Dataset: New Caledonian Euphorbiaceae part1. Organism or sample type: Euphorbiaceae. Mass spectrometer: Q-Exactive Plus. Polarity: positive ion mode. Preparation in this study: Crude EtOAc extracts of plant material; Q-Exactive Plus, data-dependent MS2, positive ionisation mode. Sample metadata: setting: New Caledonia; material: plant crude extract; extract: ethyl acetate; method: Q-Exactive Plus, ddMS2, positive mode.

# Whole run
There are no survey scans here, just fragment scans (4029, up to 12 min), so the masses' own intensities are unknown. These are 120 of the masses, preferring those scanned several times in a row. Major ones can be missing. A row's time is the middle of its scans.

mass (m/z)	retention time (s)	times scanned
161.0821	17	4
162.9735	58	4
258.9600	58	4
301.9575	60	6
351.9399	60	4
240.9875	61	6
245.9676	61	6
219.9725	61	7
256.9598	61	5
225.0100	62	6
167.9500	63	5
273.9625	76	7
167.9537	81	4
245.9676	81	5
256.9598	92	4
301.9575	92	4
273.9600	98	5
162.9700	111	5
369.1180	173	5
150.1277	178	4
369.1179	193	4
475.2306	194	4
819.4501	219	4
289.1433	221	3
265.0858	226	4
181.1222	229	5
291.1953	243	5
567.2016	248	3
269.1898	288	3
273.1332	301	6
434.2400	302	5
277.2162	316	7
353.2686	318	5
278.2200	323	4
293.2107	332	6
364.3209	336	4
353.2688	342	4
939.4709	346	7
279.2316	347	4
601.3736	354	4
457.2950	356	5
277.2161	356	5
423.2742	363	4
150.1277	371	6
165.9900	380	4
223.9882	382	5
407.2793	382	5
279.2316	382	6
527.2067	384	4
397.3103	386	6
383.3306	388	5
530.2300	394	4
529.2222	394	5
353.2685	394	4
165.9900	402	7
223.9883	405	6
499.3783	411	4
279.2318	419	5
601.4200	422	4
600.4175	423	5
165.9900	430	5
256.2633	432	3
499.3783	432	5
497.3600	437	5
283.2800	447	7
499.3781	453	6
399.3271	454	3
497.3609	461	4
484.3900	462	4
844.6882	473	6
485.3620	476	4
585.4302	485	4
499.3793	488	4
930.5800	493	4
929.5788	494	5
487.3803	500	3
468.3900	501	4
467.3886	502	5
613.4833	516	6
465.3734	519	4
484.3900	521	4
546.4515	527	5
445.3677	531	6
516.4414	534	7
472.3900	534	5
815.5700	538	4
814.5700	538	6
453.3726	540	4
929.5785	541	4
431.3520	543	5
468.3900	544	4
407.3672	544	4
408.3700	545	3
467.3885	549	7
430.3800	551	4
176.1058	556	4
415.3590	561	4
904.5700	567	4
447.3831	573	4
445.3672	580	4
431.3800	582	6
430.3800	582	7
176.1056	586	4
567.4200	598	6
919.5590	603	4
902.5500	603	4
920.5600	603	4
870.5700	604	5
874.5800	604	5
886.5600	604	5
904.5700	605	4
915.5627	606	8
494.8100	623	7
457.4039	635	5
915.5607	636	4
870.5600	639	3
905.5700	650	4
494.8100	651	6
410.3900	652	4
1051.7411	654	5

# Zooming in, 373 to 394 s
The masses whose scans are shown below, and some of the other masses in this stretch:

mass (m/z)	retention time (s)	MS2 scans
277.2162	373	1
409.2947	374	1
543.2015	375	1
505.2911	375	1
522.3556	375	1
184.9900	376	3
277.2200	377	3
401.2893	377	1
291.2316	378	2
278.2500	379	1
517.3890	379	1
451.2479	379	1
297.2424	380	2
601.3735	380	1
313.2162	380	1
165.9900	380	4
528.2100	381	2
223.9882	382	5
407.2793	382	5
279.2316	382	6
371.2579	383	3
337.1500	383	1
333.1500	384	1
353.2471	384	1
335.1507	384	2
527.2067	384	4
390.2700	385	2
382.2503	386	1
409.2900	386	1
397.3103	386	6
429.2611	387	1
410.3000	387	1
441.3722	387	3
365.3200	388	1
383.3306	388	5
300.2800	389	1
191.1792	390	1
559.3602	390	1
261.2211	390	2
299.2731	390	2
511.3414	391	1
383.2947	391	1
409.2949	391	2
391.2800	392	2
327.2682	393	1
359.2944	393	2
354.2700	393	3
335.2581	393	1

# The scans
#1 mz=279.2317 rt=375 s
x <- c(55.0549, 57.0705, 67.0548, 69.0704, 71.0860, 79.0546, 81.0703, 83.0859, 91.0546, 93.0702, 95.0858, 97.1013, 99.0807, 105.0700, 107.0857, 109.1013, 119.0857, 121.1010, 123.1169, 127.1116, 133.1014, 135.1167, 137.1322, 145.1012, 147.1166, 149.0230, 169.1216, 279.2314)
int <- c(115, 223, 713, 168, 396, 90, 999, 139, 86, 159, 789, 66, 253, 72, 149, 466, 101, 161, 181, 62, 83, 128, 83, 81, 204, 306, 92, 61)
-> [M+H-H2O]+ of FA 18:2;O, C18H32O3; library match, given at the level the spectrum supports. Class: fatty acid.
Peak formulas, by exact mass:
m/z 55.0549 C4H7+
m/z 57.0705 C4H9+
m/z 67.0548 C5H7+
m/z 69.0704 C5H9+
m/z 71.0860 C5H11+
m/z 79.0546 C6H7+
m/z 81.0703 C6H9+ loss of C12H22O2
m/z 83.0859 C6H11+ loss of C12H20O2
m/z 91.0546 C7H7+ loss of C11H24O2
m/z 93.0702 C7H9+ loss of C11H22O2
m/z 95.0858 C7H11+ loss of C11H20O2
m/z 97.1013 C7H13+ loss of C11H18O2
m/z 99.0807 C6H11O+ loss of C12H20O
m/z 105.0700 C8H9+ loss of C10H22O2
m/z 107.0857 C8H11+ loss of C10H20O2
m/z 109.1013 C8H13+ loss of C10H18O2
m/z 119.0857 C9H11+ loss of C9H20O2
m/z 123.1169 C9H15+ loss of C9H16O2
m/z 137.1322 C10H17+ loss of C8H14O2
m/z 279.2314 precursor

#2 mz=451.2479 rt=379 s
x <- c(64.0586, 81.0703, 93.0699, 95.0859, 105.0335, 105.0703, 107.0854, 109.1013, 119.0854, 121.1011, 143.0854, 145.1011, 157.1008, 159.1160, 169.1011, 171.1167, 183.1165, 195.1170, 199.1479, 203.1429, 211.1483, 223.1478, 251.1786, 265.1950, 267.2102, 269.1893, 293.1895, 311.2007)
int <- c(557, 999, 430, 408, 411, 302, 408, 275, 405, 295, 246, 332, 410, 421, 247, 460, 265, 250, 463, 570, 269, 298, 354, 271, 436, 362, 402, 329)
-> Small ions: 171.1167 C13H15+, 169.1011 C13H13+, 157.1008 C12H13+, 143.0854 C11H11+, 119.0854 C9H11+, 109.1013 C8H13+, 107.0854 C8H11+, 105.0703 C8H9+, 95.0859 C7H11+, 93.0699 C7H9+, 81.0703 C6H9+. Formula: undetermined. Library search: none.

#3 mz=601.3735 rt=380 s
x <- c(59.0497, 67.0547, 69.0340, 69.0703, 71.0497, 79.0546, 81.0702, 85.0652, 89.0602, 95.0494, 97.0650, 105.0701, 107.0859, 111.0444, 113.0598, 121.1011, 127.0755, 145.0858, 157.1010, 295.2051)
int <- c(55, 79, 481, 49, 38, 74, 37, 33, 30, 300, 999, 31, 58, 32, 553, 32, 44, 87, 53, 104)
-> Small ions: 157.1010 C12H13+, 113.0598 C6H9O2+, 107.0859 C8H11+, 97.0650 C6H9O+, 95.0494 C6H7O+, 79.0546 C6H7+, 69.0340 C4H5O+, 67.0547 C5H7+, 59.0497 C3H7O+. Formula: undetermined. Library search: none.

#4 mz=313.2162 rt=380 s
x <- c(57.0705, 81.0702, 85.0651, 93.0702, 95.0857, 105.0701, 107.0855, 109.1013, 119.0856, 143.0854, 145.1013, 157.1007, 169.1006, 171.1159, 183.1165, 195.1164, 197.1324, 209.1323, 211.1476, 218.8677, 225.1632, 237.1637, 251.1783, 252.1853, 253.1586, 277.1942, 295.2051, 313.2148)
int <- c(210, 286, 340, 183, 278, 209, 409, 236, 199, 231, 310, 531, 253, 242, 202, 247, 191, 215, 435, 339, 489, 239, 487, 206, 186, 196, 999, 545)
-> Formula C21H28O2, ion [M+H]+. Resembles dydrogesterone (CC(=O)C1CCC2C3C=CC4=CC(=O)CCC4(C)C3CCC12C) but not peak for peak; possibly an isomer. Ambiguous: CC(=O)C1CCC2C3=CC=C4CC(=O)CCC4(C)C3CCC12C fits too. Compound class: Lipids and lipid-like molecules > Steroids and steroid derivatives.
Peak formulas, by exact mass:
m/z 81.0702 C6H9+
m/z 85.0651 C5H9O+
m/z 93.0702 C7H9+
m/z 95.0857 C7H11+
m/z 105.0701 C8H9+
m/z 107.0855 C8H11+
m/z 109.1013 C8H13+
m/z 119.0856 C9H11+ loss of C12H18O2
m/z 143.0854 C11H11+ loss of C10H18O2
m/z 157.1007 C12H13+ loss of C9H16O2
m/z 169.1006 C13H13+ loss of C8H16O2
m/z 183.1165 C14H15+ loss of C7H14O2
m/z 195.1164 C15H15+ loss of C6H14O2
m/z 197.1324 C15H17+ loss of C6H12O2
m/z 209.1323 C16H17+ loss of C5H12O2
m/z 211.1476 C16H19+ loss of C5H10O2
m/z 237.1637 C18H21+ loss of C3H8O2
m/z 295.2051 C21H27O+ loss of H2O
m/z 313.2148 precursor

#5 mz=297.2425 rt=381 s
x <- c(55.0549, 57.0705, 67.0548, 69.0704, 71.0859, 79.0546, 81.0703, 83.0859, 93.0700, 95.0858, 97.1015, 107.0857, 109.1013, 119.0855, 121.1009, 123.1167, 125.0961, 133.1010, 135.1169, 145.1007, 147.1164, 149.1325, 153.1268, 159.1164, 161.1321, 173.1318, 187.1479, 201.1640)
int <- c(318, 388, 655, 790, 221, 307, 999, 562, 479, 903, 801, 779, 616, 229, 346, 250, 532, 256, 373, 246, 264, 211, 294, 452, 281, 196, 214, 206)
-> Comes out with scan 1, and together they fit one molecule, C18H32O3, as [M+H-H2O]+ there and [M+H]+ here. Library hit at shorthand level: FA 18:2;O | C18H32O3 | [M+H]+. Only the carbons, unsaturation and extra oxygens of the chain are known. (fatty acid).
Peak formulas, by exact mass:
m/z 55.0549 C4H7+
m/z 57.0705 C4H9+
m/z 67.0548 C5H7+
m/z 69.0704 C5H9+
m/z 71.0859 C5H11+
m/z 79.0546 C6H7+
m/z 81.0703 C6H9+
m/z 83.0859 C6H11+
m/z 93.0700 C7H9+
m/z 95.0858 C7H11+
m/z 97.1015 C7H13+
m/z 107.0857 C8H11+ loss of C10H22O3
m/z 109.1013 C8H13+ loss of C10H20O3
m/z 119.0855 C9H11+
m/z 123.1167 C9H15+ loss of C9H18O3
m/z 125.0961 C8H13O+ loss of C10H20O2
m/z 149.1325 C11H17+ loss of C7H16O3
m/z 153.1268 C10H17O+ loss of C8H16O2
m/z 161.1321 C12H17+

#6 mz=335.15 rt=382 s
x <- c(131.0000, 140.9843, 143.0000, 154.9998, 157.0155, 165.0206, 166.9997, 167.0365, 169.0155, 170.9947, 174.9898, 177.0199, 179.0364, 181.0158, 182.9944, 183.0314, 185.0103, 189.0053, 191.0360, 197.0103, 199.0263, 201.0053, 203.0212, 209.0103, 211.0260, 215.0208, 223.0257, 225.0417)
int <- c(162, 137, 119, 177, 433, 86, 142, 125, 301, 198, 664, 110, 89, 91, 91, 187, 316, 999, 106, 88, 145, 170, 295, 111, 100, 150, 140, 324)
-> Probably not a sample metabolite as such: nickel adduct ion, NiC16H27N3O+. Estimated probability 0.84.

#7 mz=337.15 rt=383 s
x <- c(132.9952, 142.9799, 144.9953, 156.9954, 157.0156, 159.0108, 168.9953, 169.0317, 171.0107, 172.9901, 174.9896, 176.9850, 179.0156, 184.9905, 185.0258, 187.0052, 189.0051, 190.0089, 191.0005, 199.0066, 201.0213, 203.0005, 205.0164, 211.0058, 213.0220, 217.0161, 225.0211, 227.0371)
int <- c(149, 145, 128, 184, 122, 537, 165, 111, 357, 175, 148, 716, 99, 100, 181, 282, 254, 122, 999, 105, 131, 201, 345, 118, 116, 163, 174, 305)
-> Formula: undetermined. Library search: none.

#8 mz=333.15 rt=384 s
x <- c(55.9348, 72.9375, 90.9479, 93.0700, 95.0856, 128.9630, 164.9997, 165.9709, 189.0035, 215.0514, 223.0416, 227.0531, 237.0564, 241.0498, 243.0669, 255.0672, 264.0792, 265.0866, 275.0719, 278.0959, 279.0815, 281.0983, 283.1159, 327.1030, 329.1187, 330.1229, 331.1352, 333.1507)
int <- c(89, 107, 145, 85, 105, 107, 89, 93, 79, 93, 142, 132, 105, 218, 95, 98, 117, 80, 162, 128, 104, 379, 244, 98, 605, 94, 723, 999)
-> Small ions: 95.0856 C7H11+, 93.0700 C7H9+. Formula: undetermined. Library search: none.

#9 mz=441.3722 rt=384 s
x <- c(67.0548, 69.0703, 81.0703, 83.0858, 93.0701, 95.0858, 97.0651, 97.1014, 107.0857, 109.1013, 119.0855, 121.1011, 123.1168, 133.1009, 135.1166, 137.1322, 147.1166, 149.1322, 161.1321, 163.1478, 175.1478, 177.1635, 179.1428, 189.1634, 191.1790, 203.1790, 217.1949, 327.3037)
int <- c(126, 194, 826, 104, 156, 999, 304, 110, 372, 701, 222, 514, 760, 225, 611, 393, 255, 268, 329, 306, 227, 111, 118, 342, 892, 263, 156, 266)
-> Tentative: 22-Hydoxy-2-hopen-1-one (C30H48O2, [M+H]+), CC(C)(O)C1CCC2(C)C1CCC1(C)C2CCC2C3(C)C(=O)C=CC(C)(C)C3CCC21C, or a close isomer.
Peak formulas, by exact mass:
m/z 67.0548 C5H7+
m/z 69.0703 C5H9+
m/z 81.0703 C6H9+
m/z 83.0858 C6H11+
m/z 93.0701 C7H9+
m/z 95.0858 C7H11+
m/z 107.0857 C8H11+
m/z 109.1013 C8H13+
m/z 119.0855 C9H11+
m/z 123.1168 C9H15+
m/z 137.1322 C10H17+
m/z 149.1322 C11H17+
m/z 161.1321 C12H17+
m/z 163.1478 C12H19+
m/z 175.1478 C13H19+
m/z 177.1635 C13H21+
m/z 189.1634 C14H21+
m/z 191.1790 C14H23+
m/z 203.1790 C15H23+
m/z 217.1949 C16H25+

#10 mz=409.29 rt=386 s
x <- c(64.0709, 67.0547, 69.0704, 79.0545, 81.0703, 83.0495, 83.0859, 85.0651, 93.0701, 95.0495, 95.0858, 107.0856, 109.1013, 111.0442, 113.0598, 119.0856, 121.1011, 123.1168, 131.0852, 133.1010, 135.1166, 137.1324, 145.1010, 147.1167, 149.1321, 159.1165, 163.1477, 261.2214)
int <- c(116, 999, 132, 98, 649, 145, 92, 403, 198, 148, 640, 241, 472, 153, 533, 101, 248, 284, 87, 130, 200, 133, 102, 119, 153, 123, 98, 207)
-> Small ions: 163.1477 C12H19+, 149.1321 C11H17+, 137.1324 C10H17+, 131.0852 C10H11+, 123.1168 C9H15+, 119.0856 C9H11+, 113.0598 C6H9O2+, 111.0442 C6H7O2+, 109.1013 C8H13+, 107.0856 C8H11+, 95.0858 C7H11+, 95.0495 C6H7O+, 93.0701 C7H9+, 85.0651 C5H9O+, 83.0859 C6H11+, 83.0495 C5H7O+, 81.0703 C6H9+, 79.0545 C6H7+, 69.0704 C5H9+, 67.0547 C5H7+. Formula: undetermined. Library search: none.

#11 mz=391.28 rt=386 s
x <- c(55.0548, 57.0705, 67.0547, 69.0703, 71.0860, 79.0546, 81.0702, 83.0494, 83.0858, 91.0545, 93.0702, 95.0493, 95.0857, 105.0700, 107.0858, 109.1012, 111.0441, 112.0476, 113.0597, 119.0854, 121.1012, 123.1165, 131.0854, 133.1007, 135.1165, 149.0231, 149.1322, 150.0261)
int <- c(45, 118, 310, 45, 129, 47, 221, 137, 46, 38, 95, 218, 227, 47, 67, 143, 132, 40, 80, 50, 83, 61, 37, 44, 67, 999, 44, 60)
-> Small ions: 123.1165 C9H15+, 113.0597 C6H9O2+, 111.0441 C6H7O2+, 109.1012 C8H13+, 107.0858 C8H11+, 95.0857 C7H11+, 95.0493 C6H7O+, 93.0702 C7H9+, 83.0494 C5H7O+, 81.0702 C6H9+, 71.0860 C5H11+, 67.0547 C5H7+, 57.0705 C4H9+. Formula: undetermined. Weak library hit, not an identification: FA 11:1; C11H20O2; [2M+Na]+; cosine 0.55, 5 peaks.

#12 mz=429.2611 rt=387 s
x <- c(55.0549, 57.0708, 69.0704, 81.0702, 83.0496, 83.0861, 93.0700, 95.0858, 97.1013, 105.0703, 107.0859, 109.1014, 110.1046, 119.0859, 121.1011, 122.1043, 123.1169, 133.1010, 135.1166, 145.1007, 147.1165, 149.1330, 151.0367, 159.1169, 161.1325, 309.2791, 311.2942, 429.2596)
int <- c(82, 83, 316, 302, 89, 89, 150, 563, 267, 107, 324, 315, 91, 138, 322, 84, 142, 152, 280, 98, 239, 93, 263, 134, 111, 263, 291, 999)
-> Small ions: 161.1325 C12H17+, 149.1330 C11H17+, 123.1169 C9H15+, 119.0859 C9H11+, 109.1014 C8H13+, 107.0859 C8H11+, 105.0703 C8H9+, 97.1013 C7H13+, 95.0858 C7H11+, 93.0700 C7H9+, 83.0861 C6H11+, 83.0496 C5H7O+, 81.0702 C6H9+, 69.0704 C5H9+, 55.0549 C4H7+. Formula: undetermined. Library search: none.

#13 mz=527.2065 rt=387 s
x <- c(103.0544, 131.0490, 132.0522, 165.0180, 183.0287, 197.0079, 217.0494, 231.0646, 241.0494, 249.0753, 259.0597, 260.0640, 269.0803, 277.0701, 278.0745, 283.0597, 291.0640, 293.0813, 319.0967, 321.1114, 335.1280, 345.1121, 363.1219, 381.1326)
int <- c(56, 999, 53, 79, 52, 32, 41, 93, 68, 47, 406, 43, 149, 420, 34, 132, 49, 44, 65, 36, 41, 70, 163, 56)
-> Small ions: 103.0544 C8H7+. Formula: undetermined. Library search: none.

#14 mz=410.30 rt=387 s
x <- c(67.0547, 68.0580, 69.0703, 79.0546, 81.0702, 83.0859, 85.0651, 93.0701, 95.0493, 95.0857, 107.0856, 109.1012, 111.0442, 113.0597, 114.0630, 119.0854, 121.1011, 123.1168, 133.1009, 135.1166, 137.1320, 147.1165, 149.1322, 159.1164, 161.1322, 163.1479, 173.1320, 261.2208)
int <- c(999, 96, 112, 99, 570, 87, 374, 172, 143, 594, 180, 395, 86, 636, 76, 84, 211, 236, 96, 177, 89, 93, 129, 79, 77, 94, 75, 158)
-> Small ions: 173.1320 C13H17+, 163.1479 C12H19+, 161.1322 C12H17+, 149.1322 C11H17+, 137.1320 C10H17+, 123.1168 C9H15+, 119.0854 C9H11+, 113.0597 C6H9O2+, 111.0442 C6H7O2+, 109.1012 C8H13+, 107.0856 C8H11+, 95.0857 C7H11+, 95.0493 C6H7O+, 93.0701 C7H9+, 85.0651 C5H9O+, 83.0859 C6H11+, 81.0702 C6H9+, 79.0546 C6H7+, 69.0703 C5H9+, 67.0547 C5H7+. Formula: undetermined. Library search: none.

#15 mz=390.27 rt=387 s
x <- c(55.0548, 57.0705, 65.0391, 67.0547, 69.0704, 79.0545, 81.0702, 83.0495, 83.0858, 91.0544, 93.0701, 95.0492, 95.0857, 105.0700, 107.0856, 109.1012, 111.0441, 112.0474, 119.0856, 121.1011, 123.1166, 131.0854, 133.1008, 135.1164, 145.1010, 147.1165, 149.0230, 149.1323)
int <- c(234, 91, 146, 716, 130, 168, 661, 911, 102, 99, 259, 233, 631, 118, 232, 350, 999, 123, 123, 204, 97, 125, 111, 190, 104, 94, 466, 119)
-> Small ions: 149.1323 C11H17+, 131.0854 C10H11+, 123.1166 C9H15+, 119.0856 C9H11+, 111.0441 C6H7O2+, 109.1012 C8H13+, 107.0856 C8H11+, 105.0700 C8H9+, 95.0857 C7H11+, 95.0492 C6H7O+, 93.0701 C7H9+, 91.0544 C7H7+, 83.0858 C6H11+, 83.0495 C5H7O+, 81.0702 C6H9+, 79.0545 C6H7+, 69.0704 C5H9+, 67.0547 C5H7+, 65.0391 C5H5+, 57.0705 C4H9+, 55.0548 C4H7+. Formula: undetermined. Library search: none.

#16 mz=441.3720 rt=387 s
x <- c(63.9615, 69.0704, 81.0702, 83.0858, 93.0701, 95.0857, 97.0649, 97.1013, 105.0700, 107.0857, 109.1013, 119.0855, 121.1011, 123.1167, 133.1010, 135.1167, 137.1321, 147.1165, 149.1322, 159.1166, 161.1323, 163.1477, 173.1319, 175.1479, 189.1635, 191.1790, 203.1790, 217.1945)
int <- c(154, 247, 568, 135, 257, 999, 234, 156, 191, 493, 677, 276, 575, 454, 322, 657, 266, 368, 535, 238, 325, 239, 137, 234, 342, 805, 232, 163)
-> [M+H]+ of 22-Hydoxy-2-hopen-1-one (C30H48O2); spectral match. CC(C)(O)C1CCC2(C)C1CCC1(C)C2CCC2C3(C)C(=O)C=CC(C)(C)C3CCC21C.
Peak formulas, by exact mass:
m/z 69.0704 C5H9+
m/z 81.0702 C6H9+
m/z 83.0858 C6H11+
m/z 93.0701 C7H9+
m/z 95.0857 C7H11+
m/z 105.0700 C8H9+
m/z 107.0857 C8H11+
m/z 109.1013 C8H13+
m/z 119.0855 C9H11+
m/z 123.1167 C9H15+
m/z 137.1321 C10H17+
m/z 149.1322 C11H17+
m/z 161.1323 C12H17+
m/z 163.1477 C12H19+
m/z 173.1319 C13H17+
m/z 175.1479 C13H19+
m/z 189.1635 C14H21+
m/z 191.1790 C14H23+
m/z 203.1790 C15H23+
m/z 217.1945 C16H25+

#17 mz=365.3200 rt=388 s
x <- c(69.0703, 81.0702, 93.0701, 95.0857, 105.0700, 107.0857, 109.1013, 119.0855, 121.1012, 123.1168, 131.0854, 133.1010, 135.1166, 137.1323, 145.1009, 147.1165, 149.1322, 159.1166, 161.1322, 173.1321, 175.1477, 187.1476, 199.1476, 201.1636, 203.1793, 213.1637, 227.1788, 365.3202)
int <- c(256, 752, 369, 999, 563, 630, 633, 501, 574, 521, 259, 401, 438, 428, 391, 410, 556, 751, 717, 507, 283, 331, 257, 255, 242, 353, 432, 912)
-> Small ions: 173.1321 C13H17+, 161.1322 C12H17+, 149.1322 C11H17+, 137.1323 C10H17+, 131.0854 C10H11+, 123.1168 C9H15+, 119.0855 C9H11+, 109.1013 C8H13+, 107.0857 C8H11+, 105.0700 C8H9+, 95.0857 C7H11+, 93.0701 C7H9+, 81.0702 C6H9+, 69.0703 C5H9+. Formula: undetermined. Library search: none.

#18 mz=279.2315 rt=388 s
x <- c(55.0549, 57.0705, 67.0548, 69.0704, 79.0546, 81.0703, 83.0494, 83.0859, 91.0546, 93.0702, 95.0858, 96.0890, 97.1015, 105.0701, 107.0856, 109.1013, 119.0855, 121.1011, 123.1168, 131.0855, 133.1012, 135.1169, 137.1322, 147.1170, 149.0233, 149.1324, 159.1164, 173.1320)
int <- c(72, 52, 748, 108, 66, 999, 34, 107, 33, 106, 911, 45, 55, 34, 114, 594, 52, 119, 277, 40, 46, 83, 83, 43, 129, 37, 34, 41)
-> [M+H-H2O]+ of FA 18:2;O, C18H32O3; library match, given at the level the spectrum supports. Class: fatty acid.
Peak formulas, by exact mass:
m/z 55.0549 C4H7+
m/z 57.0705 C4H9+
m/z 67.0548 C5H7+
m/z 69.0704 C5H9+
m/z 79.0546 C6H7+
m/z 81.0703 C6H9+ loss of C12H22O2
m/z 83.0494 C5H7O+ loss of C13H24O
m/z 83.0859 C6H11+ loss of C12H20O2
m/z 91.0546 C7H7+ loss of C11H24O2
m/z 93.0702 C7H9+ loss of C11H22O2
m/z 95.0858 C7H11+ loss of C11H20O2
m/z 97.1015 C7H13+ loss of C11H18O2
m/z 105.0701 C8H9+ loss of C10H22O2
m/z 107.0856 C8H11+ loss of C10H20O2
m/z 109.1013 C8H13+ loss of C10H18O2
m/z 119.0855 C9H11+ loss of C9H20O2
m/z 123.1168 C9H15+ loss of C9H16O2
m/z 131.0855 C10H11+
m/z 137.1322 C10H17+ loss of C8H14O2
m/z 149.1324 C11H17+ loss of C7H14O2

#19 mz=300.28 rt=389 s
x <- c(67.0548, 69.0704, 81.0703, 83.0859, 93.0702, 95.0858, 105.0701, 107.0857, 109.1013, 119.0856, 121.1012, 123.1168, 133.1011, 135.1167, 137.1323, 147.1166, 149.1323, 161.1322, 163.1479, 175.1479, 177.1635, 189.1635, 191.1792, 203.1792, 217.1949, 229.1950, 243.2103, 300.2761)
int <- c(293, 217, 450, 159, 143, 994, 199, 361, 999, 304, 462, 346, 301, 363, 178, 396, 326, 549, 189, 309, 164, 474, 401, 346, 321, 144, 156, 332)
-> Small ions: 95.0858 C7H11+, 93.0702 C7H9+, 83.0859 C6H11+, 81.0703 C6H9+, 69.0704 C5H9+, 67.0548 C5H7+. Formula: undetermined. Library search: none.

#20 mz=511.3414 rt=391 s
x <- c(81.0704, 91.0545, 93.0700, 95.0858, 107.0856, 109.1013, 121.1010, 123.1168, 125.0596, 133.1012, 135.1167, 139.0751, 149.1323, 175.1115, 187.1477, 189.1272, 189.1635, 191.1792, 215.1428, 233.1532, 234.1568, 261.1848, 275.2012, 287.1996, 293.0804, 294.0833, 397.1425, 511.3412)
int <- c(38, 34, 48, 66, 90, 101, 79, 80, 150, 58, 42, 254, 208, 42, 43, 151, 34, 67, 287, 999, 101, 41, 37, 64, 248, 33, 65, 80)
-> Small ions: 149.1323 C11H17+, 125.0596 C7H9O2+, 123.1168 C9H15+, 109.1013 C8H13+, 107.0856 C8H11+, 95.0858 C7H11+. Formula: undetermined. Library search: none.

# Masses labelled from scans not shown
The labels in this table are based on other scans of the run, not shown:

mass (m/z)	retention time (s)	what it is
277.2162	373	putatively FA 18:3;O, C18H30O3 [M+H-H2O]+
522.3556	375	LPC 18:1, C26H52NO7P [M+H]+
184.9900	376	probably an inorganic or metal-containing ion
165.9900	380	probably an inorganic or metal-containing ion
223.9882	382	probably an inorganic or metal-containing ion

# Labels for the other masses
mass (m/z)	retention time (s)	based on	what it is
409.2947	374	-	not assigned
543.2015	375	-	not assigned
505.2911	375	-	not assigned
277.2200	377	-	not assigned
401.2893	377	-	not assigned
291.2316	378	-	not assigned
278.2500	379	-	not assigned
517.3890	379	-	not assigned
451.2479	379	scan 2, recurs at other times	not assigned (perhaps background, or a peak's tail)
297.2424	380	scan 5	putatively FA 18:2;O, C18H32O3 [M+H]+
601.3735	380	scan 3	not assigned
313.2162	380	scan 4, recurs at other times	tentatively dydrogesterone or an isomer, C21H28O2 [M+H]+ (perhaps background, or a peak's tail)
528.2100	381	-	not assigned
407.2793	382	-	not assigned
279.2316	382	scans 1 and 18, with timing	probably [M+H-H2O]+ of the molecule that gives 297.2424 (putatively FA 18:2;O)
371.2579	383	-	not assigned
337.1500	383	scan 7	not assigned
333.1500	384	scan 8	not assigned
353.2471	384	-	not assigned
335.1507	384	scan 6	probably a nickel adduct ion
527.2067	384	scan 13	not assigned
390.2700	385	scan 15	not assigned
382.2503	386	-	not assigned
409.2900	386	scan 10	not assigned
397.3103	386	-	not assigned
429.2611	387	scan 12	not assigned
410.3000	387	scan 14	not assigned
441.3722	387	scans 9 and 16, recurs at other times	putatively 22-Hydoxy-2-hopen-1-one, C30H48O2 [M+H]+ (perhaps background, or a peak's tail)
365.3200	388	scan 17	not assigned
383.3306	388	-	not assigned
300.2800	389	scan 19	not assigned
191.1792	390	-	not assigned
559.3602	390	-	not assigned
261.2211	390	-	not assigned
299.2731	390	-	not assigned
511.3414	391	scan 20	not assigned
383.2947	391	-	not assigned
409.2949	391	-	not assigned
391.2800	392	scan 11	not assigned
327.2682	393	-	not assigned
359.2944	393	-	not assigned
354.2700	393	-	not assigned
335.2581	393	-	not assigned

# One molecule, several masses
- At 380 s, 2 masses probably come from one molecule, putatively FA 18:2;O (C18H32O3): 297.2424 [M+H]+ and 279.2316 [M+H-H2O]+.